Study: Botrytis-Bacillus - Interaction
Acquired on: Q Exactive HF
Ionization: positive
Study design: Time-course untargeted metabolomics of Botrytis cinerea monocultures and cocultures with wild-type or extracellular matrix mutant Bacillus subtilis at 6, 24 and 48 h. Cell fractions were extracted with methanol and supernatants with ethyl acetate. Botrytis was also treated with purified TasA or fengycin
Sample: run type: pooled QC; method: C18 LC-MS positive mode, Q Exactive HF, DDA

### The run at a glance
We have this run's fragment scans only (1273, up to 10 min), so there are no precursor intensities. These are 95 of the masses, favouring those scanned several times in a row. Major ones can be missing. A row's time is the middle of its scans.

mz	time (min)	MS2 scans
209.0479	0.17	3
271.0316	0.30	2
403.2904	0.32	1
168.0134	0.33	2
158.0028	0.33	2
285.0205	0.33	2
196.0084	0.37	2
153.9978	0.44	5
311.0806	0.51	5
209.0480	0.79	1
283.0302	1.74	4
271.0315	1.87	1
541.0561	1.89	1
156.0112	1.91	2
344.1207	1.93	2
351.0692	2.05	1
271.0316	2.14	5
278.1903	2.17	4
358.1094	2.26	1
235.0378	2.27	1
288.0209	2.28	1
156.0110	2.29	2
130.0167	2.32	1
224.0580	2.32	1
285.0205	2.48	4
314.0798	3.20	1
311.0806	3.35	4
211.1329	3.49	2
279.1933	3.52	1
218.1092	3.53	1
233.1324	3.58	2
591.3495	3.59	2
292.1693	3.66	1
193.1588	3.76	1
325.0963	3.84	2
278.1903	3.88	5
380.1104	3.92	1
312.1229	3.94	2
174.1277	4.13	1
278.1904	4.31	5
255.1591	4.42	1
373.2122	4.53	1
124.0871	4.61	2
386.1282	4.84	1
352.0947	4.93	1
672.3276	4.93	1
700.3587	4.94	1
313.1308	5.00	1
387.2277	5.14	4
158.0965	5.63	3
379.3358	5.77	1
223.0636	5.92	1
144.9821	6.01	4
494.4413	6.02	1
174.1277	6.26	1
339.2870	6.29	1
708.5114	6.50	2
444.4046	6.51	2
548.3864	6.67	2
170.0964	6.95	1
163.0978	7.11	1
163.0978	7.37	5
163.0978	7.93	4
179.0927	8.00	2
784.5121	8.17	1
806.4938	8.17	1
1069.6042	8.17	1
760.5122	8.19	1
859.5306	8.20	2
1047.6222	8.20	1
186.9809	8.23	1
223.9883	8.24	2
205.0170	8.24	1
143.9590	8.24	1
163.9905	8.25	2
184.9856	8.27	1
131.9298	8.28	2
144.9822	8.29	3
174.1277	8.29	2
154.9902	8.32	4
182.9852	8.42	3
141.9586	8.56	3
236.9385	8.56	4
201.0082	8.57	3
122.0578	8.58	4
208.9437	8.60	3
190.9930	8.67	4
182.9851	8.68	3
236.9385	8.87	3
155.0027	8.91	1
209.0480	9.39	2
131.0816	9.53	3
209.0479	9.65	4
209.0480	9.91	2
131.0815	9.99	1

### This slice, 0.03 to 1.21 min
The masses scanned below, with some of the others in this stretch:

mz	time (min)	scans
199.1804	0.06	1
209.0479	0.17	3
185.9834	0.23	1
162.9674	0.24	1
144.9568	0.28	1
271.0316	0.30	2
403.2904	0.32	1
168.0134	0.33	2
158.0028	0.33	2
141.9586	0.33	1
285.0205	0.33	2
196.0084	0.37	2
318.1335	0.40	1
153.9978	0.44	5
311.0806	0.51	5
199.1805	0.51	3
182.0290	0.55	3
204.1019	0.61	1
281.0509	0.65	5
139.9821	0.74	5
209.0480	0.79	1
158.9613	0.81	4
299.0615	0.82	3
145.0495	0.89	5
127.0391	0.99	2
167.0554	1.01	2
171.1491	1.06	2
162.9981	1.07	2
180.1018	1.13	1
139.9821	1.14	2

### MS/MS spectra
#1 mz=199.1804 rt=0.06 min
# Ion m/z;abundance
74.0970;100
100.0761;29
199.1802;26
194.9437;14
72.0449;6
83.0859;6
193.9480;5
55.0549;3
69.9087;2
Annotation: Ion C11H23N2O+, likely [M+H]+ of C11H22N2O; structure open. (p = 0.95). Likely class: Organic carbonic acids and derivatives.
Ranked candidates for C11H22N2O [M+H]+: 3-cyclohexyl-1,1-diethylurea, CCN(CC)C(=O)NC1CCCCC1 20%; other 80%
Peaks: 72.0449 = C3H6NO+; 74.0970 = C4H12N+; 83.0859 = C6H11+; 100.0761 = C5H10NO+; 199.1802 = C11H23N2O+ precursor

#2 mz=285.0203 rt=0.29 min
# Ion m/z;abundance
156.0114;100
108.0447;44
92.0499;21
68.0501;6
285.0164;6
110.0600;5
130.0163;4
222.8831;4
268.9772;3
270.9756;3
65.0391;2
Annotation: Putatively Sulfachloropyridazine (C10H9ClN4O2S, [M+H]+): c1(Cl)ccc(NS(=O)(=O)c2ccc(N)cc2)nn1.
Peaks: 65.0391 = C5H5+; 68.0501 = C4H6N+; 92.0499 = C6H6N+; 108.0447 = C6H6NO+; 110.0600 = C6H8NO+; 130.0163 = C4H5ClN3+; 156.0114 = C6H6NO2S+

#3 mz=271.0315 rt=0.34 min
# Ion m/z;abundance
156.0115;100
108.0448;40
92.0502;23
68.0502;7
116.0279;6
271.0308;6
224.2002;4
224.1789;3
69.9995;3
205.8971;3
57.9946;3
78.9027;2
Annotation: [M+H]+ of sulfamethizole (C9H10N4O2S2); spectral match. s1c(C)nnc1NS(=O)(=O)c1ccc(N)cc1.
Peaks: 68.0502 = C4H6N+; 92.0502 = C6H6N+; 108.0448 = C6H6NO+; 116.0279 = C3H6N3S+; 156.0115 = C6H6NO2S+; 271.0308 = C9H11N4O2S2+ precursor

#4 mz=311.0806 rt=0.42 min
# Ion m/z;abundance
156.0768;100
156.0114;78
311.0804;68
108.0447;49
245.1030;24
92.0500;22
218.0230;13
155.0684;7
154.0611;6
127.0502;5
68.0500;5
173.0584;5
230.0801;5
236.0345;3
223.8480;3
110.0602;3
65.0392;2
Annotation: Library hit: Sulfadimethoxine; C12H14N4O4S; [M+H]+; COc1cc(NS(=O)(=O)c2ccc(N)cc2)nc(OC)n1. The isomer Sulfadoxine (COc1ncnc(NS(=O)(=O)c2ccc(N)cc2)c1OC) fits about as well.
Peaks: 65.0392 = C5H5+; 68.0500 = C4H6N+; 92.0500 = C6H6N+; 108.0447 = C6H6NO+; 110.0602 = C6H8NO+; 127.0502 = C5H7N2O2+; 154.0611 = C6H8N3O2+; 156.0114 = C6H6NO2S+; 156.0768 = C6H10N3O2+; 218.0230 = C6H8N3O4S+; 245.1030 = C12H13N4O2+; 311.0804 = C12H15N4O4S+ precursor

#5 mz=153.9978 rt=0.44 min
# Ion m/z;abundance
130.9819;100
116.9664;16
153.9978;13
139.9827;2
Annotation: Reads as inorganic or metal-containing ion. (p = 0.80)

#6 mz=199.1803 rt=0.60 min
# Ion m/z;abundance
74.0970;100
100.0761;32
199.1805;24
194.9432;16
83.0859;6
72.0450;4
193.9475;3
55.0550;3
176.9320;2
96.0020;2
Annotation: Ion C11H23N2O+, likely [M+H]+ of C11H22N2O; structure open. (p = 0.95).
Ranked candidates for C11H22N2O [M+H]+: 3-cyclohexyl-1,1-diethylurea, CCN(CC)C(=O)NC1CCCCC1 20%; other 80%
Peaks: 72.0450 = C3H6NO+; 74.0970 = C4H12N+; 83.0859 = C6H11+; 100.0761 = C5H10NO+; 199.1805 = C11H23N2O+ precursor

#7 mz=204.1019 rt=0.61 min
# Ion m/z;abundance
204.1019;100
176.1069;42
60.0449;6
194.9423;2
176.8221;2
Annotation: Ion C12H14NO2+, likely [M+H]+ of C12H13NO2; structure open. (p = 0.78).
Peaks: 60.0449 = C2H6NO+; 176.1069 = C11H14NO+; 204.1019 = C12H14NO2+ precursor

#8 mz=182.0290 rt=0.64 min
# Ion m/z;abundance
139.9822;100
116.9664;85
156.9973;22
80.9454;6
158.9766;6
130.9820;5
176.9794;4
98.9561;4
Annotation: Reads as inorganic or metal-containing ion. (p = 0.80)

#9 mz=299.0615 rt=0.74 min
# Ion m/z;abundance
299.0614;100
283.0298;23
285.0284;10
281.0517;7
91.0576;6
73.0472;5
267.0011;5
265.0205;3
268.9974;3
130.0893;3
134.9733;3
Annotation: Reads as metal adduct ion. (p = 0.52)

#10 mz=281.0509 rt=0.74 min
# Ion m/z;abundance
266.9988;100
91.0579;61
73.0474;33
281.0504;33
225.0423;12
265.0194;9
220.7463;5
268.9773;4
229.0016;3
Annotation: Reads as siloxane background ion. (p = 0.95)

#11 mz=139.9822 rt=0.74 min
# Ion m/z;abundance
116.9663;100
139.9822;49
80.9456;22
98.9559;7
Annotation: Reads as inorganic or metal-containing ion. (p = 0.80)

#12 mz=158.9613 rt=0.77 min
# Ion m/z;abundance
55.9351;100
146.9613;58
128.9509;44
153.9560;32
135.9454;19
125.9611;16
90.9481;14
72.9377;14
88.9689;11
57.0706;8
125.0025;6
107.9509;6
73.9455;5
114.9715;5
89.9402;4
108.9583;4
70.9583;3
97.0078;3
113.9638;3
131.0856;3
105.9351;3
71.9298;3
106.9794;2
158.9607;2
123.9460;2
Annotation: Reads as salt cluster ion. (p = 0.80)

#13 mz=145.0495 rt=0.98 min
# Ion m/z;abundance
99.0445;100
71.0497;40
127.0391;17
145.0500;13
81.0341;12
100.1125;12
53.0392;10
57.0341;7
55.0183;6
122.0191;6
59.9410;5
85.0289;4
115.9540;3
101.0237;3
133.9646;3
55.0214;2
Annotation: Composition C6H9O4+; not identified further. May be an in-source fragment. (p = 1.00).
Peaks: 53.0392 = C4H5+; 55.0183 = C3H3O+; 57.0341 = C3H5O+; 71.0497 = C4H7O+; 81.0341 = C5H5O+; 99.0445 = C5H7O2+; 127.0391 = C6H7O3+; 145.0500 = C6H9O4+ precursor

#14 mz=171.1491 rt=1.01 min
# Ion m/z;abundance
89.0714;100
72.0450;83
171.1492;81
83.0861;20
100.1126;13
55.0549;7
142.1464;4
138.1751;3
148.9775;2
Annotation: Ion C9H19N2O+, likely [M+H]+ of C9H18N2O; structure open. (p = 0.90).
Ranked candidates for C9H18N2O [M+H]+: 3-Cyclohexyl-1,1-dimethylurea, CN(C)C(=O)NC1CCCCC1 28%; other 72%
Peaks: 55.0549 = C4H7+; 72.0450 = C3H6NO+; 83.0861 = C6H11+; 89.0714 = C3H9N2O+; 100.1126 = C6H14N+; 171.1492 = C9H19N2O+ precursor

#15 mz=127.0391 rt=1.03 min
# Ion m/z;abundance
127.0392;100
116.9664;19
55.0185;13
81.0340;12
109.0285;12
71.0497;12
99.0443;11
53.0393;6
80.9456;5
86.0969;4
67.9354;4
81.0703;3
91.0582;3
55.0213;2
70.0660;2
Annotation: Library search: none. Formula: undetermined. Mass differences fit H2O to 109.0285, CO to 99.0443, CH2O2 to 81.0340, C2H2O3 to 53.0393. Low-mass fragments fit 109.0285 C6H5O2+, 99.0443 C5H7O2+, 81.0340 C5H5O+, 71.0497 C4H7O+.

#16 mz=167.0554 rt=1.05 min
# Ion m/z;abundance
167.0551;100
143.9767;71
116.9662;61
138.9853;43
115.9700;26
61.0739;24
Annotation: Reads as inorganic or metal-containing ion. A better scan would help confirm this. (p = 0.78)

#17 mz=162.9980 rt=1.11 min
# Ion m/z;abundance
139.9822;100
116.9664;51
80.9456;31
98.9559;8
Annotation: Reads as inorganic or metal-containing ion. (p = 0.80)

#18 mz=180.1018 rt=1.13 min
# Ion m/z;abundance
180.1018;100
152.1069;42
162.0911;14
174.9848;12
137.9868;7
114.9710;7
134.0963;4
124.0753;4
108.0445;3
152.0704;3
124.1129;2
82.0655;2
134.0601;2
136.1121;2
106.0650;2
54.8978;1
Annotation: Ion C10H14NO2+, likely [M+H]+ of C10H13NO2; structure open. (p = 0.86).
Peaks: 82.0655 = C5H8N+; 108.0445 = C6H6NO+; 124.0753 = C7H10NO+; 124.1129 = C8H14N+; 134.0601 = C8H8NO+; 134.0963 = C9H12N+; 136.1121 = C9H14N+; 152.0704 = C8H10NO2+; 152.1069 = C9H14NO+; 162.0911 = C10H12NO+; 180.1018 = C10H14NO2+ precursor

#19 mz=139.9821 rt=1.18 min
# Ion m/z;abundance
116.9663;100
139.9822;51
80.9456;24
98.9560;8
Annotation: Reads as inorganic or metal-containing ion. (p = 0.80)

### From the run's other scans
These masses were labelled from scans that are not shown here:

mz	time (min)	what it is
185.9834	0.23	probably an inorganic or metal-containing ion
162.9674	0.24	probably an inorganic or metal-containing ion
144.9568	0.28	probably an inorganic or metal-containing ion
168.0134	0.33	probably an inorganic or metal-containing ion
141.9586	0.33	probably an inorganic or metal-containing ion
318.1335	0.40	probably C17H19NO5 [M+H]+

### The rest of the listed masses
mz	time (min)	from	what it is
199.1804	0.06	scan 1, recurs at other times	probably C11H22N2O [M+H]+ (perhaps background, or a peak's tail)
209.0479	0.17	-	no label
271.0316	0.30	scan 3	putatively sulfamethizole, C9H10N4O2S2 [M+H]+, often an added standard
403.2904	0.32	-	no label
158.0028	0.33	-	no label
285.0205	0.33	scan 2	putatively Sulfachloropyridazine, C10H9ClN4O2S [M+H]+, often an added standard
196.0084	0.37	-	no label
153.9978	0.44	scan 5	probably an inorganic or metal-containing ion
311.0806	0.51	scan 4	putatively Sulfadimethoxine or an isomer, C12H14N4O4S [M+H]+, often an added standard
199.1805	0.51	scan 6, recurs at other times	probably C11H22N2O [M+H]+ (perhaps background, or a peak's tail)
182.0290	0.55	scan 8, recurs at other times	probably an inorganic or metal-containing ion (perhaps background, or a peak's tail)
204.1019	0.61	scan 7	probably C12H13NO2 [M+H]+
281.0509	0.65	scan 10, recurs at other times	probably a siloxane background ion (perhaps background, or a peak's tail)
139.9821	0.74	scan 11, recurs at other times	probably an inorganic or metal-containing ion (perhaps background, or a peak's tail)
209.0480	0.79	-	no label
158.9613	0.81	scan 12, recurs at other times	probably a salt cluster ion (perhaps background, or a peak's tail)
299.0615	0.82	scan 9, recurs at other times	probably a metal adduct ion (perhaps background, or a peak's tail)
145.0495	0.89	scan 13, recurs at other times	C6H9O4+ (perhaps background, or a peak's tail)
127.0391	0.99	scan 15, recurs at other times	no label (perhaps background, or a peak's tail)
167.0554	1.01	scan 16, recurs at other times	probably an inorganic or metal-containing ion (perhaps background, or a peak's tail)
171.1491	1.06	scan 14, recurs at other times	probably C9H18N2O [M+H]+ (perhaps background, or a peak's tail)
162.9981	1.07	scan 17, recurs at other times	probably an inorganic or metal-containing ion (perhaps background, or a peak's tail)
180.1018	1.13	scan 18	probably C10H13NO2 [M+H]+
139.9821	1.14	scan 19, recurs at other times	probably an inorganic or metal-containing ion (perhaps background, or a peak's tail)